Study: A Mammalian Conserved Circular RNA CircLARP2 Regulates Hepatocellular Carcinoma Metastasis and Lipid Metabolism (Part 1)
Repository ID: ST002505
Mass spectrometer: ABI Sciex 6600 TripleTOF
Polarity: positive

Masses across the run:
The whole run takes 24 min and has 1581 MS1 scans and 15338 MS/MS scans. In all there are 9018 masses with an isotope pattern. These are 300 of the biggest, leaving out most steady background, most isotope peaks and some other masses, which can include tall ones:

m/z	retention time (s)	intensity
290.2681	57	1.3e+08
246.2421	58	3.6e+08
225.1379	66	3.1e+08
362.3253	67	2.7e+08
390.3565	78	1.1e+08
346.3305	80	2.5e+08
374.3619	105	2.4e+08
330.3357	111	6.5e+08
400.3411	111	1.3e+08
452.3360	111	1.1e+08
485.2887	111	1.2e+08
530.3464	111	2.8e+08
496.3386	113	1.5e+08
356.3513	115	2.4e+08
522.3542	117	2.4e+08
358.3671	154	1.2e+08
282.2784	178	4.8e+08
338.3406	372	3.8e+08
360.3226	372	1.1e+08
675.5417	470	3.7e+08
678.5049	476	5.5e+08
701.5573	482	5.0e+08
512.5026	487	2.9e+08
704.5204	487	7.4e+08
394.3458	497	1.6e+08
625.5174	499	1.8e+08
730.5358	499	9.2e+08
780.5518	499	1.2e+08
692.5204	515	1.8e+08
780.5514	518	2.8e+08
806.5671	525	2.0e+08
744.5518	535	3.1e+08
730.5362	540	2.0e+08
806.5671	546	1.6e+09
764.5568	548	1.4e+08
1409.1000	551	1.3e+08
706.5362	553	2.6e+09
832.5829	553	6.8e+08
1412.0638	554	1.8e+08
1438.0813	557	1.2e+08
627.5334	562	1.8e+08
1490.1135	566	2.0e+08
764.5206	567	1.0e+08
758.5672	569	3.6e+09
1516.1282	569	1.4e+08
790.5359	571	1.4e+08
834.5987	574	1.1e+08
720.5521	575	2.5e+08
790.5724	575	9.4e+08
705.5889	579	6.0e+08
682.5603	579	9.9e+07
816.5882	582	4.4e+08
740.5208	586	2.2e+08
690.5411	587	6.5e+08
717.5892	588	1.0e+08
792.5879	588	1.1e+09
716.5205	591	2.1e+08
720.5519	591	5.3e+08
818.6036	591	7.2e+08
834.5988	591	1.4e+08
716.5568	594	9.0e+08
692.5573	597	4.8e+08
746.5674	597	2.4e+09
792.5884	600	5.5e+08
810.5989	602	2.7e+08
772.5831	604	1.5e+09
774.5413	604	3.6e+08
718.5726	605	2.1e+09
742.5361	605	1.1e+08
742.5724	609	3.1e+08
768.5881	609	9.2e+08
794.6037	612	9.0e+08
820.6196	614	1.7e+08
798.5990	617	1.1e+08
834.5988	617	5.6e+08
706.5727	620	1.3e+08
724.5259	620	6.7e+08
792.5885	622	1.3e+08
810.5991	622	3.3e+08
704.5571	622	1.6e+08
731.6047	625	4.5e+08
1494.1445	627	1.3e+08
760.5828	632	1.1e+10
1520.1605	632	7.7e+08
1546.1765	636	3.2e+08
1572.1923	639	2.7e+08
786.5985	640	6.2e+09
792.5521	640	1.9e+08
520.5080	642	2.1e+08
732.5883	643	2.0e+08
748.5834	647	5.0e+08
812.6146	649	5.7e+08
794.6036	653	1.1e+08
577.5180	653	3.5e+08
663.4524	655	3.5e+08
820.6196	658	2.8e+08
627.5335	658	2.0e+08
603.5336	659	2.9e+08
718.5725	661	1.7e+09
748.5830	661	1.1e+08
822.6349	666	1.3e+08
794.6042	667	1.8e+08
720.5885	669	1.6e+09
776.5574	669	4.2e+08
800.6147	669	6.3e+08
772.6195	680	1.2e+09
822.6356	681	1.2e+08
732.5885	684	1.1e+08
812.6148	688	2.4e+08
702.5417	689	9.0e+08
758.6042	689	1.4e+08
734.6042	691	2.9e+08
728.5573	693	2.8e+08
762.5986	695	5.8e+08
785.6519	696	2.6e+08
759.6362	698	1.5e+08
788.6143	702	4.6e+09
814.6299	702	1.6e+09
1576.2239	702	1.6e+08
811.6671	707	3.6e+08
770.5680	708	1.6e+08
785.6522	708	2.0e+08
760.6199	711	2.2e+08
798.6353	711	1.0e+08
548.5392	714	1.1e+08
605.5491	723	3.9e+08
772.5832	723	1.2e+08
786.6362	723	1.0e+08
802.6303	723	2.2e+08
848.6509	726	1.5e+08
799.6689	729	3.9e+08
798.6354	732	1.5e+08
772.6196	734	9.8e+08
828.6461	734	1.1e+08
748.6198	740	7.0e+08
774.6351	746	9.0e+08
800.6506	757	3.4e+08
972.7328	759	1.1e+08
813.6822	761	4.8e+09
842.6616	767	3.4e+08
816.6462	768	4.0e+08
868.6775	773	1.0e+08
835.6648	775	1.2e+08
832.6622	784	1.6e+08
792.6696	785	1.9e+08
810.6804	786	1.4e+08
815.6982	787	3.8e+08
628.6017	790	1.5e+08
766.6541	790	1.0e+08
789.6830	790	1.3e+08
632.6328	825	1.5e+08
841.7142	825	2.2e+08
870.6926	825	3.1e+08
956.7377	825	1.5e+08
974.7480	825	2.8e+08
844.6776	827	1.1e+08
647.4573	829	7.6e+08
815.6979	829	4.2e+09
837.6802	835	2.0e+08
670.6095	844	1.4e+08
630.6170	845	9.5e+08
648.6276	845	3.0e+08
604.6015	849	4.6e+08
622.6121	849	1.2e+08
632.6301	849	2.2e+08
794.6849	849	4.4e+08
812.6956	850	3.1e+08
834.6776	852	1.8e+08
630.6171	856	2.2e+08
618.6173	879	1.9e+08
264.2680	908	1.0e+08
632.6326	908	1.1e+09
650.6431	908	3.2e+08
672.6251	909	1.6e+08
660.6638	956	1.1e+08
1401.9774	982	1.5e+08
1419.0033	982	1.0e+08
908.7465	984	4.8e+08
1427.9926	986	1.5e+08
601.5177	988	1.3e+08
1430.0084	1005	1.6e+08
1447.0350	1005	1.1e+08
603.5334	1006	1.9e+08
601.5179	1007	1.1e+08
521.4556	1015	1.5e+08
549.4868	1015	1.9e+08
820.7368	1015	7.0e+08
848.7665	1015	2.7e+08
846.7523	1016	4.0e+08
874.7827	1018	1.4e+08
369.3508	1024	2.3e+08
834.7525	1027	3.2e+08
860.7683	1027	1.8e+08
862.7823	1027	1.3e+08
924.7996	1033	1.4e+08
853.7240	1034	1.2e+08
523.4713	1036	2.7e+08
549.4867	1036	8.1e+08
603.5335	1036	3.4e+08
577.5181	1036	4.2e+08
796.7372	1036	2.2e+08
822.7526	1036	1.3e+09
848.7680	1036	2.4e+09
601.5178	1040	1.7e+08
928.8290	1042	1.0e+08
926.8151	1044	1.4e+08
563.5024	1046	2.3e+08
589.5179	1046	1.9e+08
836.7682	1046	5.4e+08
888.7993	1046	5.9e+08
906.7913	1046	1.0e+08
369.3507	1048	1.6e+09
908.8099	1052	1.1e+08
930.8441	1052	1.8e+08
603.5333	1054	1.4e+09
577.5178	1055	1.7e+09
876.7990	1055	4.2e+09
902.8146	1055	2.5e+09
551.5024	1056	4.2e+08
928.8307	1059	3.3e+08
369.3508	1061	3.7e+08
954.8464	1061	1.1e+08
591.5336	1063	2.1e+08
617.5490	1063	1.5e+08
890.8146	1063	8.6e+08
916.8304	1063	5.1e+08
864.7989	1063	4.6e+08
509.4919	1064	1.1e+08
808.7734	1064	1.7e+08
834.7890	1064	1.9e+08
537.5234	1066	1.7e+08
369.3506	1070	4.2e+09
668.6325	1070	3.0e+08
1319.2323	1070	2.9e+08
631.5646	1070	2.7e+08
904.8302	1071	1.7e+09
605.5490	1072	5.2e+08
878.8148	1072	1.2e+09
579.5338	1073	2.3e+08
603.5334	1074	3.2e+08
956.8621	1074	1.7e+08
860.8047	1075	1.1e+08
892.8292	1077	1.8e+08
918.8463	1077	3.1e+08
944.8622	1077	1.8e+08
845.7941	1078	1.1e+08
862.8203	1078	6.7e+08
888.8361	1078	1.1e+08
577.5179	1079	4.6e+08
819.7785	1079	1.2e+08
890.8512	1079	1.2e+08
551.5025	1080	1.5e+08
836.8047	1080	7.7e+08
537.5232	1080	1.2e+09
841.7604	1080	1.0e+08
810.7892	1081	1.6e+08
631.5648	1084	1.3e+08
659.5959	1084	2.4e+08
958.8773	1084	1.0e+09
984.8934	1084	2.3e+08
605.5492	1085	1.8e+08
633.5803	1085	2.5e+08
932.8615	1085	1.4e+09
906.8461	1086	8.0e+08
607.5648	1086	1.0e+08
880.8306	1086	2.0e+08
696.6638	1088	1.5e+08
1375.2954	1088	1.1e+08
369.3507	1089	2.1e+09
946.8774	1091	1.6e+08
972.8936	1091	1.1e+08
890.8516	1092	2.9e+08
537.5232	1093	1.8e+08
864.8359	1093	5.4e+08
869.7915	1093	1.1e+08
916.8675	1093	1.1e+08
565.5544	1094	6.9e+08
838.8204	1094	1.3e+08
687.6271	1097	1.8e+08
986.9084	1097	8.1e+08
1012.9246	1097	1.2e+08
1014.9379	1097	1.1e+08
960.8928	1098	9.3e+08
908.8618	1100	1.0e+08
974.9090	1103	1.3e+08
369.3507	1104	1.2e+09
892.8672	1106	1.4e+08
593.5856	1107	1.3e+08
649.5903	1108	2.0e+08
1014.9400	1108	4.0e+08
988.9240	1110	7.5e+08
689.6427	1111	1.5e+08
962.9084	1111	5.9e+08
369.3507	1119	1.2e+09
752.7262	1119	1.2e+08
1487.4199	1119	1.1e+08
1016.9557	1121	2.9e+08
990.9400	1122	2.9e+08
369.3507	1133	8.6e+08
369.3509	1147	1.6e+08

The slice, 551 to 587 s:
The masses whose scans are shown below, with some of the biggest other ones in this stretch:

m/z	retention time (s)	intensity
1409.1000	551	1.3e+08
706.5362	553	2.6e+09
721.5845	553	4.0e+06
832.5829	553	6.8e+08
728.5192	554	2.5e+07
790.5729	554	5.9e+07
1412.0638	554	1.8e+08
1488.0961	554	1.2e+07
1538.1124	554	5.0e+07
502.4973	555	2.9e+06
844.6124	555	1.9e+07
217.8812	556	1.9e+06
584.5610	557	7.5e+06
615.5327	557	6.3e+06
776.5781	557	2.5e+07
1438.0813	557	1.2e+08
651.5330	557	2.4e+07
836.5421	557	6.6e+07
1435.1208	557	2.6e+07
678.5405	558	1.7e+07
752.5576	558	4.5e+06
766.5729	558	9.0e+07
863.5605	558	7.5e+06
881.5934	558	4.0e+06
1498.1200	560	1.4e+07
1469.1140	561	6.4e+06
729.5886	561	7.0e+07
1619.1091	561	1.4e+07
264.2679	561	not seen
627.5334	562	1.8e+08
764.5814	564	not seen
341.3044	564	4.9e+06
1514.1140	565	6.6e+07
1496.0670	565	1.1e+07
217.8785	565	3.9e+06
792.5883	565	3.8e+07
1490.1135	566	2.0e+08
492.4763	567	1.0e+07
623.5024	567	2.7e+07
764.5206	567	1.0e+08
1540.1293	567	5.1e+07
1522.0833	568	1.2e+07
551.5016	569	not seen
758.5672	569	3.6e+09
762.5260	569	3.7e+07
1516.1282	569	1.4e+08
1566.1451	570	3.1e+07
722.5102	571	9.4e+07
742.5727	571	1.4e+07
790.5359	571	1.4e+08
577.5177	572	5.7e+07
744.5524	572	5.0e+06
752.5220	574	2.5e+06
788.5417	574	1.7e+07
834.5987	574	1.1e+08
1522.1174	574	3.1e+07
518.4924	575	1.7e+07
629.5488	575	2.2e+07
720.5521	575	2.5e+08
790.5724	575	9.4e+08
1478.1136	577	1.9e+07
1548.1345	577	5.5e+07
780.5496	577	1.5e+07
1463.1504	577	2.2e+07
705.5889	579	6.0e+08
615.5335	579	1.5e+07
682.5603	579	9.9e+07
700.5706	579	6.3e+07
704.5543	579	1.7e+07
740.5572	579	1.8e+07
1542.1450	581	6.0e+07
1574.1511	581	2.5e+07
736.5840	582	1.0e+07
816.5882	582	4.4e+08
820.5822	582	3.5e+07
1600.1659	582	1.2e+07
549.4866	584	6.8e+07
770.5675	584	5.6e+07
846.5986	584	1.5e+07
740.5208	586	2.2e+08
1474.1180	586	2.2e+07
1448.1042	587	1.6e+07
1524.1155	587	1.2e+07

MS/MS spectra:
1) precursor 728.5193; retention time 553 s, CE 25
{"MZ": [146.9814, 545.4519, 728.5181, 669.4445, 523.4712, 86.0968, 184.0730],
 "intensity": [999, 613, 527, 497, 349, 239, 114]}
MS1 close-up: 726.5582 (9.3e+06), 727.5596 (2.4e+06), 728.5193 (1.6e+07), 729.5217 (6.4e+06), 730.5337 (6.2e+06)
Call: C38H76NNaO8P+; most likely C38H76NO8P as [M+Na]+. No structure assigned. (p = 0.90).
Peak assignments: 86.0968 C5H12N+; 146.9814 C2H5NaO4P+; 728.5181 C38H76NNaO8P+ precursor

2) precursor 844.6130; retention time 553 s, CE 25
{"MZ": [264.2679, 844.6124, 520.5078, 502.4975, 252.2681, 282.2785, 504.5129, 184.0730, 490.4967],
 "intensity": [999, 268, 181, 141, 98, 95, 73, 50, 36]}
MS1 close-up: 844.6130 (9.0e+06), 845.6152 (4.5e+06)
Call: Probably Hex2Cer 34:1;O2, C46H87NO13, as [M+H-H2O]+. (p = 0.77).
Peak assignments: 252.2681 C17H34N+; 264.2679 C18H34N+; 282.2785 C18H36NO+; 502.4975 C34H64NO+; 504.5129 C34H66NO+; 520.5078 C34H66NO2+; 844.6124 C46H86NO12+ precursor

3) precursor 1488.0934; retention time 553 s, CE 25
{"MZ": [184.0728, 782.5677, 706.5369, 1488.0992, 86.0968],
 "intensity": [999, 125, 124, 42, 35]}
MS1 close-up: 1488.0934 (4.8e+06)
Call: Best ion formula, uncertain: C82H157N2O16P2+.
Peak assignments: 184.0728 C5H15NO4P+; 1488.0992 C82H157N2O16P2+ precursor

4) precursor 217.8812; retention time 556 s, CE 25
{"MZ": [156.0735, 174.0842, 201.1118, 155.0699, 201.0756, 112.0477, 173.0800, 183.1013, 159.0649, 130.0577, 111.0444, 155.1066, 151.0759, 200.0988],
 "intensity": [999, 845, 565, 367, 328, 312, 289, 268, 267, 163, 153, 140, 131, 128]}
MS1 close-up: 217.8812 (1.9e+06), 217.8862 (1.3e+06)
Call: Not annotated.

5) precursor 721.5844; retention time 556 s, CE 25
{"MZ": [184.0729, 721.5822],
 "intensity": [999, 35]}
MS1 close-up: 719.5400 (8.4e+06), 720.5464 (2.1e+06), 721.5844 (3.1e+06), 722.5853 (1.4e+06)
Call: C39H82N2O7P+; most likely C39H81N2O7P as [M+H]+. No structure assigned. (p = 0.74).
Peak assignments: 184.0729 C5H15NO4P+; 721.5822 C39H82N2O7P+ precursor

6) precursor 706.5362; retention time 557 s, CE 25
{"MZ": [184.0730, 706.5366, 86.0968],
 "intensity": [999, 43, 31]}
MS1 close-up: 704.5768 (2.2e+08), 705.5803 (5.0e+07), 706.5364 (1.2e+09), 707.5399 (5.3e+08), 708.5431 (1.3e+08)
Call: Comes out with scan 1, and together they fit one molecule, C38H76NO8P, as [M+Na]+ there and [M+H]+ here. Lipid PC 30:0 (C38H76NO8P, [M+H]+); chains and positions are not fixed. (p = 0.93).
Peak assignments: 184.0730 C5H15NO4P+; 706.5366 C38H77NO8P+ precursor

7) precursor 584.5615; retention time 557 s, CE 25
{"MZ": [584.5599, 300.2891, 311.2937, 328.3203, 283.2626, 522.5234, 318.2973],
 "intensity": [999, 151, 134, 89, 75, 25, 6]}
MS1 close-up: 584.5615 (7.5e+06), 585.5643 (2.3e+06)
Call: Best ion formula, uncertain: C36H74NO4+. (p = 0.73).
Peak assignments: 283.2626 C18H35O2+; 300.2891 C18H38NO2+; 328.3203 C20H42NO2+; 522.5234 C34H68NO2+ loss of C2H6O2; 584.5599 C36H74NO4+ precursor

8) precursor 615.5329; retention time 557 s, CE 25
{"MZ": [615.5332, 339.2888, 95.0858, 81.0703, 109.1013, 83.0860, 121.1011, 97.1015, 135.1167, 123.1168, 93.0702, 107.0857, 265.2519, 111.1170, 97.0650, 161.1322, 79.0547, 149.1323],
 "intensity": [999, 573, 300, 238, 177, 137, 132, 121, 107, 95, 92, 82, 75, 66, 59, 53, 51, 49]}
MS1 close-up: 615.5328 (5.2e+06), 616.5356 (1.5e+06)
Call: C40H71O4+; most likely C40H72O5 as [M+H-H2O]+. No structure assigned. (p = 0.86).
Peak assignments: 79.0547 C6H7+; 81.0703 C6H9+; 83.0860 C6H11+; 93.0702 C7H9+; 95.0858 C7H11+; 97.0650 C6H9O+; 97.1015 C7H13+; 107.0857 C8H11+; 109.1013 C8H13+; 111.1170 C8H15+; 121.1011 C9H13+; 123.1168 C9H15+; 135.1167 C10H15+; 149.1323 C11H17+; 161.1322 C12H17+; 265.2519 C18H33O+; 339.2888 C21H39O3+; 615.5332 C40H71O4+ precursor

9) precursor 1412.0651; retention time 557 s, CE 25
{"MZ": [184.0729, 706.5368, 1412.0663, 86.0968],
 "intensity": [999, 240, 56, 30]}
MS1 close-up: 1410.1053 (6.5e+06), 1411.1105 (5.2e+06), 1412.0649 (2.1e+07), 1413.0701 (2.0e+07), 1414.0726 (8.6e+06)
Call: Comes out with scan 6, and the two masses fit one molecule, C38H76NO8P, as [M+H]+ there and [2M+H]+ here. The ion is then C76H153N2O16P2+.
Peak assignments: 184.0729 C5H15NO4P+; 1412.0663 C76H153N2O16P2+ precursor

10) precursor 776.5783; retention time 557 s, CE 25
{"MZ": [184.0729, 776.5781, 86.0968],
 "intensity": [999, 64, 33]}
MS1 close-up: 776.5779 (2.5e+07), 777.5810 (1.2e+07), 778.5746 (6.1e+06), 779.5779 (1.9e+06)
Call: C42H83NO9P+; most likely C42H82NO9P as [M+H]+. No structure assigned. (p = 0.85).
Peak assignments: 184.0729 C5H15NO4P+; 776.5781 C42H83NO9P+ precursor

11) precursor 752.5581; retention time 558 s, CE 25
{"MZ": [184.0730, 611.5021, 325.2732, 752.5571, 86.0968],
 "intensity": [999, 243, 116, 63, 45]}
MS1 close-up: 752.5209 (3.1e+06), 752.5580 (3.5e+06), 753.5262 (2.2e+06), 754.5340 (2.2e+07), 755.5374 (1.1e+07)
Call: Best ion formula, uncertain: C43H79NO7P+. Another ion of the same compound would help confirm this. (p = 0.88).
Peak assignments: 86.0968 C5H12N+; 184.0730 C5H15NO4P+; 325.2732 C20H37O3+; 752.5571 C43H79NO7P+ precursor

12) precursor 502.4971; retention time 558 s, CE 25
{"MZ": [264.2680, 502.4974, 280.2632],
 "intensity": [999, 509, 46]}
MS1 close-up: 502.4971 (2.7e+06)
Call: Probably Cer 34:1;O2, C34H67NO3, as [M+H-2H2O]+. (p = 0.83).
Peak assignments: 264.2680 C18H34N+; 280.2632 C18H34NO+; 502.4974 C34H64NO+ precursor

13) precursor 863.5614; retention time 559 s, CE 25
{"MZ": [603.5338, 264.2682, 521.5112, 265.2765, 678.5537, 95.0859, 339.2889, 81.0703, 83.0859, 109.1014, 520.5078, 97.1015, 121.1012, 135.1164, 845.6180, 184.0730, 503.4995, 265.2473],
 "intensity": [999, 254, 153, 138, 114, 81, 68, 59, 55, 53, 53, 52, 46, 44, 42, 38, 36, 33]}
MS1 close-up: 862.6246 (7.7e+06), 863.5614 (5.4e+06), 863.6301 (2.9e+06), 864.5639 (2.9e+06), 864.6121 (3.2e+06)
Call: C45H84O13P+; most likely C45H83O13P as [M+H]+. No structure assigned. (p = 0.80).
Peak assignments: 81.0703 C6H9+; 83.0859 C6H11+; 95.0859 C7H11+; 97.1015 C7H13+; 109.1014 C8H13+; 121.1012 C9H13+; 135.1164 C10H15+; 339.2889 C21H39O3+; 603.5338 C39H71O4+

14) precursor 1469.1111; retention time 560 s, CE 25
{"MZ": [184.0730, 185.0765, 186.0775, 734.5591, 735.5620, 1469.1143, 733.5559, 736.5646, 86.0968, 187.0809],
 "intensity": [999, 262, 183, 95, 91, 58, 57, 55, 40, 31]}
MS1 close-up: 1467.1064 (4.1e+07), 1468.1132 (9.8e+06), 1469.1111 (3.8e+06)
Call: Best ion formula, uncertain: C80H160NO17P2+. (p = 0.50).
Peak assignments: 184.0730 C5H15NO4P+; 1469.1143 C80H160NO17P2+ precursor

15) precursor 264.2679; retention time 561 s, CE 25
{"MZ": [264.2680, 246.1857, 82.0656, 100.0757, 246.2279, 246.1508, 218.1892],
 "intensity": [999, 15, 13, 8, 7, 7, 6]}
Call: Composition C18H34N+; not identified further. This scan alone may not settle the call.

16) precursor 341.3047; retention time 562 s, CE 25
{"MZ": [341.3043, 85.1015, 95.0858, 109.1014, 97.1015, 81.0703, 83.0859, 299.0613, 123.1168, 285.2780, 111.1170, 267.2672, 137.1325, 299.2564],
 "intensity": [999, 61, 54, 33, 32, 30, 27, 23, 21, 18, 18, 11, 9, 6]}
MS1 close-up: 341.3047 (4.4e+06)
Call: Probably MG 18:0, C21H42O4, as [M+H-H2O]+. (p = 0.89).
Peak assignments: 81.0703 C6H9+; 83.0859 C6H11+; 85.1015 C6H13+; 95.0858 C7H11+; 97.1015 C7H13+; 109.1014 C8H13+; 111.1170 C8H15+; 123.1168 C9H15+; 137.1325 C10H17+; 341.3043 C21H41O3+ precursor

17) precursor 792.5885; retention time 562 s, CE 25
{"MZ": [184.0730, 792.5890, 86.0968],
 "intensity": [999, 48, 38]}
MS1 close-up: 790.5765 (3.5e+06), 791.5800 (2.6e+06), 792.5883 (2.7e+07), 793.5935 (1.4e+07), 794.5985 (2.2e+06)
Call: Probably PC O-38:6, C46H82NO7P, as [M+H]+. (p = 0.87).
Peak assignments: 184.0730 C5H15NO4P+; 792.5890 C46H83NO7P+ precursor

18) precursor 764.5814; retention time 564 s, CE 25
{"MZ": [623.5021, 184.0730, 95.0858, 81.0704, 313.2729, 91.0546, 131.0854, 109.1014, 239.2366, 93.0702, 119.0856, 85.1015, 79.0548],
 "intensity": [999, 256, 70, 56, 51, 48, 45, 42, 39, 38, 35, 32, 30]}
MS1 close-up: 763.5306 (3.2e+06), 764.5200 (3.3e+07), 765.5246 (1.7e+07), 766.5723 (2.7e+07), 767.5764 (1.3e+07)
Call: By mass alone: 95.0858 C7H11+, 81.0704 C6H9+.

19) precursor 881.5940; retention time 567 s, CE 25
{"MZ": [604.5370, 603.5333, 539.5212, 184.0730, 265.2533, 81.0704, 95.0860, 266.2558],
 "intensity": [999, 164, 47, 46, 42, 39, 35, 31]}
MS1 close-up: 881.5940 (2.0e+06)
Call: Probably PI 36:2, C45H83O13P, as [M+NH4]+. The selected precursor is its M+1 isotope peak. (p = 0.83)

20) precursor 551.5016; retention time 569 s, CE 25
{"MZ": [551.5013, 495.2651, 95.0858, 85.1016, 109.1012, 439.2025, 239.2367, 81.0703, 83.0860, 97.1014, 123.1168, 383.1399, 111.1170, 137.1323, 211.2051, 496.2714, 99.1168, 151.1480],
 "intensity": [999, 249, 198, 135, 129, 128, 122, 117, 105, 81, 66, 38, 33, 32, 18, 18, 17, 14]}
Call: Composition C35H67O4+; not identified further. (p = 1.00). Likely class: Glycerolipids.
Peak assignments: 81.0703 C6H9+; 83.0860 C6H11+; 85.1016 C6H13+; 95.0858 C7H11+; 97.1014 C7H13+; 99.1168 C7H15+; 109.1012 C8H13+; 111.1170 C8H15+; 123.1168 C9H15+; 137.1323 C10H17+; 151.1480 C11H19+; 211.2051 C14H27O+; 239.2367 C16H31O+; 551.5013 C35H67O4+ precursor

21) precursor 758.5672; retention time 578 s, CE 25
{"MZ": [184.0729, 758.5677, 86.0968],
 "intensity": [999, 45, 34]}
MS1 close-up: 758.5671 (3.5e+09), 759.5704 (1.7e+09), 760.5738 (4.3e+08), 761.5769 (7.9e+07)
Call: Lipid PC 34:2 (C42H80NO8P, [M+H]+); chains and positions are not fixed. (p = 0.99).
Peak assignments: 184.0729 C5H15NO4P+; 758.5677 C42H81NO8P+ precursor

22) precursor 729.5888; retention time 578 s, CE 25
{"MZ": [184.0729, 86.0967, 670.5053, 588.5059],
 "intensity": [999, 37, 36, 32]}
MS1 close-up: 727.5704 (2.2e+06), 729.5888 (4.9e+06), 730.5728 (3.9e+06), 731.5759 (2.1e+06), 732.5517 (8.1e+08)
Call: SM 36:2;O2, C41H81N2O6P, [M+H]+; sphingomyelin by its class-specific fragments. Only the total of carbons and double bonds is known.
Peak assignments: 184.0729 C5H15NO4P+

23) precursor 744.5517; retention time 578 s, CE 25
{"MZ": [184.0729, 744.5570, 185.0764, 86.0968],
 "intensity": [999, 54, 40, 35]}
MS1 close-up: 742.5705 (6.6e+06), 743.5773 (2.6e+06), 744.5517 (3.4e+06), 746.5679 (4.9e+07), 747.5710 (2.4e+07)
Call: Composition C41H79NO8P+; not identified further. (p = 1.00). Likely class: Glycerophospholipids.
Peak assignments: 184.0729 C5H15NO4P+; 744.5570 C41H79NO8P+ precursor

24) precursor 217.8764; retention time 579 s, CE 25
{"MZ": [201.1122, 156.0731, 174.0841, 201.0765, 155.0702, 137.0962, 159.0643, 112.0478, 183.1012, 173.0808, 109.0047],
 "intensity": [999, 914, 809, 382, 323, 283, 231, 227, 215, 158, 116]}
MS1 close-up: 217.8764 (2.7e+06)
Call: No annotation.

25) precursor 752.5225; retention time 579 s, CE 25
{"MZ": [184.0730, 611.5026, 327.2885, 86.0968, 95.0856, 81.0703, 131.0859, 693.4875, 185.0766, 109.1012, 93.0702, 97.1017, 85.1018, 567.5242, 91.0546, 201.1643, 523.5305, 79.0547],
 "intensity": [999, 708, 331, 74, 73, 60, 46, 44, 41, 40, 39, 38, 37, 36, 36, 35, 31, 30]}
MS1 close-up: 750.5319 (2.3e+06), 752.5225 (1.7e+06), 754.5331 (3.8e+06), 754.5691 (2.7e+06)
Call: Composition C42H75NO8P+; not identified further.

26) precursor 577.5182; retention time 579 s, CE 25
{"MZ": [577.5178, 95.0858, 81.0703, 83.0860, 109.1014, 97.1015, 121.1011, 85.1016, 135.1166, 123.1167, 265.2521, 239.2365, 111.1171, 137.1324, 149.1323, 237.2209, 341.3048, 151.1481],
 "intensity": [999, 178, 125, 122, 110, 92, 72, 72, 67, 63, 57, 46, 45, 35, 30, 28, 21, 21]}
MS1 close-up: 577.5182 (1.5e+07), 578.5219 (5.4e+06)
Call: Composition C37H69O4+; not identified further. (p = 1.00).
Peak assignments: 81.0703 C6H9+; 83.0860 C6H11+; 85.1016 C6H13+; 95.0858 C7H11+; 97.1015 C7H13+; 109.1014 C8H13+; 111.1171 C8H15+; 121.1011 C9H13+; 123.1167 C9H15+; 135.1166 C10H15+; 137.1324 C10H17+; 149.1323 C11H17+; 151.1481 C11H19+; 237.2209 C16H29O+; 239.2365 C16H31O+; 265.2521 C18H33O+; 341.3048 C21H41O3+; 577.5178 C37H69O4+ precursor

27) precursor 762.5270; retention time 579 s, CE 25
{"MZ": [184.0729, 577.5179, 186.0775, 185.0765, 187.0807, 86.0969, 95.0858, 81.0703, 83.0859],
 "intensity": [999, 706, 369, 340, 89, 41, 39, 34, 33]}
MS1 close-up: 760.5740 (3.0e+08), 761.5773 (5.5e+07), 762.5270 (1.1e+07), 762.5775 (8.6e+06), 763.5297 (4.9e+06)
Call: Fragments are those of a phosphatidylserine. Mass fits PS 34:1, C40H76NO10P, as [M+H]+.
Peak assignments: 577.5179 C37H69O4+

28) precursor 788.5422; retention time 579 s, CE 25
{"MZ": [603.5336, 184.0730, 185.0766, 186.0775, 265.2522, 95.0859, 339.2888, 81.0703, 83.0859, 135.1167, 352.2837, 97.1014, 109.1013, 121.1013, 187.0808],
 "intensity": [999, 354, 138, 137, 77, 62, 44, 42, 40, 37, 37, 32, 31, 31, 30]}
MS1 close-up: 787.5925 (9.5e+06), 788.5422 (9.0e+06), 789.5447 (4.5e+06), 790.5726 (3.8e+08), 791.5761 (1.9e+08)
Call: Lipid: PS 36:2 (C42H78NO10P, [M+H]+). Only the total of carbons and double bonds is known.
Peak assignments: 81.0703 C6H9+; 95.0859 C7H11+; 265.2522 C18H33O+; 339.2888 C21H39O3+; 603.5336 C39H71O4+

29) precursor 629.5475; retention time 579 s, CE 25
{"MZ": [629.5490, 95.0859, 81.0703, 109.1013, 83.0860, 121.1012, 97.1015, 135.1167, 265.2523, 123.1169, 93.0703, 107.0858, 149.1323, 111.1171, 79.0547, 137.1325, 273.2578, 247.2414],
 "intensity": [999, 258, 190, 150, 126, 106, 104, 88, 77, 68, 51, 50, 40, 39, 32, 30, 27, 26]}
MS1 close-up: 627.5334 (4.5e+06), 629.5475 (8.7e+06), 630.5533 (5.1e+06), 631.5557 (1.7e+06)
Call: Best ion formula, uncertain: C41H73O4+.
Peak assignments: 79.0547 C6H7+; 81.0703 C6H9+; 83.0860 C6H11+; 93.0703 C7H9+; 95.0859 C7H11+; 97.1015 C7H13+; 107.0858 C8H11+; 109.1013 C8H13+; 111.1171 C8H15+; 121.1012 C9H13+; 123.1169 C9H15+; 135.1167 C10H15+; 137.1325 C10H17+; 149.1323 C11H17+; 247.2414 C18H31+; 265.2523 C18H33O+; 273.2578 C20H33+; 629.5490 C41H73O4+ precursor

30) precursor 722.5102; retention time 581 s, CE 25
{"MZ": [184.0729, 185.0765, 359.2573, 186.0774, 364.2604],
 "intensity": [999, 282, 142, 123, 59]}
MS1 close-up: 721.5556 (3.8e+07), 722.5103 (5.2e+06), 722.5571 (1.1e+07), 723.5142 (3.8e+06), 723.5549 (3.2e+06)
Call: Composition C41H73NO7P+; not identified further. (p = 0.99).
Peak assignments: 184.0729 C5H15NO4P+; 359.2573 C23H35O3+; 364.2604 C18H39NO4P+

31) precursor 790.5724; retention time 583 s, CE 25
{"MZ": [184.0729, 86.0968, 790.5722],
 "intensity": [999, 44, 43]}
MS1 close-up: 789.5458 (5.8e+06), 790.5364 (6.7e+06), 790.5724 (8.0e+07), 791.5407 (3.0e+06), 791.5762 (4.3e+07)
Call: [M+H]+ of PC O-38:7, C46H80NO7P (rule-based lipid annotation).
Peak assignments: 86.0968 C5H12N+; 184.0729 C5H15NO4P+; 790.5722 C46H81NO7P+ precursor

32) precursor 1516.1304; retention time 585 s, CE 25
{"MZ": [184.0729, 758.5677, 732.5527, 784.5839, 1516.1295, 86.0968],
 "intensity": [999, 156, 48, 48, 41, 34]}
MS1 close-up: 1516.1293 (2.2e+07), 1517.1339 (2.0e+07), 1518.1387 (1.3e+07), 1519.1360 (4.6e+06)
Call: Appears at about the same time as scan 21, and the two masses fit one molecule, C42H80NO8P, as [M+H]+ there and [2M+H]+ here. Probably PC 34:2, C42H80NO8P, as [2M+H]+. Another ion of the same compound would help confirm this. (p = 0.84).
Peak assignments: 184.0729 C5H15NO4P+; 1516.1295 C84H161N2O16P2+ precursor

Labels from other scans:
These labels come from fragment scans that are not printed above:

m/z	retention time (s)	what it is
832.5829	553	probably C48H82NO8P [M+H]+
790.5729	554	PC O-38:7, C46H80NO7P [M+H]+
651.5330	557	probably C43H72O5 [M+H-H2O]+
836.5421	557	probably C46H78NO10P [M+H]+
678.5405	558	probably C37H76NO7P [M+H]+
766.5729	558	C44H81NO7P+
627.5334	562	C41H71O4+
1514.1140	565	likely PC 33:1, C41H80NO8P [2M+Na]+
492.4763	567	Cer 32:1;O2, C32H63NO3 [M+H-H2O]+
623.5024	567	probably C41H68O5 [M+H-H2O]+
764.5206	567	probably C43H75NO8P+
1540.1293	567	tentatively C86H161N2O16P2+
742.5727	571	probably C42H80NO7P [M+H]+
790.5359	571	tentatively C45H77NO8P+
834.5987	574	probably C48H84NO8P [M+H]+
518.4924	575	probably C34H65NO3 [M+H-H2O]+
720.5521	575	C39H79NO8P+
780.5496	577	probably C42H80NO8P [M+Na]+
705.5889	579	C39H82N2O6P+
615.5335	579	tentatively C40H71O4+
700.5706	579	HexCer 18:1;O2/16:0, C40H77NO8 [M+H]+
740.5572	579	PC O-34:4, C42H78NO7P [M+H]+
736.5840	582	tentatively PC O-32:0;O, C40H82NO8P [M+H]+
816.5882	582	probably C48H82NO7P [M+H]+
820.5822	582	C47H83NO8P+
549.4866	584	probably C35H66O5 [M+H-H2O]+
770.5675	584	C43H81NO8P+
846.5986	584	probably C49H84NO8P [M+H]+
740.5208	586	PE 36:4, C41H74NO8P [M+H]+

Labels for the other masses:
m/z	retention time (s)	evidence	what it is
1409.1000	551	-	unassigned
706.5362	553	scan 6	PC 30:0, C38H76NO8P [M+H]+
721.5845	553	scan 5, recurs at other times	probably C39H81N2O7P [M+H]+ (perhaps background, or a peak's tail)
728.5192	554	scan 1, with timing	probably [M+Na]+ of the molecule that gives 706.5362 (PC 30:0)
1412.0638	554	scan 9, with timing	probably [2M+H]+ of the molecule that gives 706.5362 (PC 30:0)
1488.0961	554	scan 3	tentatively C82H157N2O16P2+
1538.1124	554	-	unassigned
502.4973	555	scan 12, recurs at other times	likely Cer 34:1;O2, C34H67NO3 [M+H-2H2O]+ (perhaps background, or a peak's tail)
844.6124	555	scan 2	likely Hex2Cer 34:1;O2, C46H87NO13 [M+H-H2O]+
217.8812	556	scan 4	unassigned
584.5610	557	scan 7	tentatively C36H74NO4+
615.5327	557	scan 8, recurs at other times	probably C40H72O5 [M+H-H2O]+ (perhaps background, or a peak's tail)
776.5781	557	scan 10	probably C42H82NO9P [M+H]+
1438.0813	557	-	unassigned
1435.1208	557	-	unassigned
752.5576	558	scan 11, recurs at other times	tentatively C43H79NO7P+ (perhaps background, or a peak's tail)
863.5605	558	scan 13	probably C45H83O13P [M+H]+
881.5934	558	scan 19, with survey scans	probably an isotope peak of 880.5884
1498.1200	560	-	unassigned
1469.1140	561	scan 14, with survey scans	probably an isotope peak of 1464.0977, and not the ion that its scan alone suggests
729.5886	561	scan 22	SM 36:2;O2, C41H81N2O6P [M+H]+
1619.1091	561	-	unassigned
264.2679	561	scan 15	probably C18H34N+ (not in the survey scan, so doubtful)
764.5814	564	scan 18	unassigned
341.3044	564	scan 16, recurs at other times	likely MG 18:0, C21H42O4 [M+H-H2O]+ (perhaps background, or a peak's tail)
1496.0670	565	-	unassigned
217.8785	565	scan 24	unassigned
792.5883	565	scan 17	likely PC O-38:6, C46H82NO7P [M+H]+
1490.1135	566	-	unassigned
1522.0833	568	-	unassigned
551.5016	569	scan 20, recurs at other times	C35H67O4+ (not in the survey scan, so doubtful) (perhaps background, or a peak's tail)
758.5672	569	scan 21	PC 34:2, C42H80NO8P [M+H]+
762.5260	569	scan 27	PS 34:1, C40H76NO10P [M+H]+
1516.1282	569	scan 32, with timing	probably [2M+H]+ of the molecule that gives 758.5672 (PC 34:2)
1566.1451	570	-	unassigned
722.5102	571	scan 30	C41H73NO7P+
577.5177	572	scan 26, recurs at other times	C37H69O4+ (perhaps background, or a peak's tail)
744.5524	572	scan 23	C41H79NO8P+
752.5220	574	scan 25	probably C42H75NO8P+
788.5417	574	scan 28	PS 36:2, C42H78NO10P [M+H]+
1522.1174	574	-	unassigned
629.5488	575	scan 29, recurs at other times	tentatively C41H73O4+ (perhaps background, or a peak's tail)
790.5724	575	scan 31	PC O-38:7, C46H80NO7P [M+H]+
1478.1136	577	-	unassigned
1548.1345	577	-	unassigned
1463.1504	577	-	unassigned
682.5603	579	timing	probably [M+H-H2O]+ of the molecule that gives 700.5706 (HexCer 18:1;O2/16:0)
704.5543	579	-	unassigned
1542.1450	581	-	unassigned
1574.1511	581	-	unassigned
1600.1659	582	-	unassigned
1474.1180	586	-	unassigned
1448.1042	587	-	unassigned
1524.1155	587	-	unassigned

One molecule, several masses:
- At 553 s, 3 masses probably come from one molecule, PC 30:0 (C38H76NO8P): 706.5362 [M+H]+, 728.5192 [M+Na]+ and 1412.0638 [2M+H]+.
- At 569 s, 2 masses probably come from one molecule, PC 34:2 (C42H80NO8P): 758.5672 [M+H]+ and 1516.1282 [2M+H]+.
- At 579 s, 2 masses probably come from one molecule, HexCer 18:1;O2/16:0 (C40H77NO8): 700.5706 [M+H]+ and 682.5603 [M+H-H2O]+.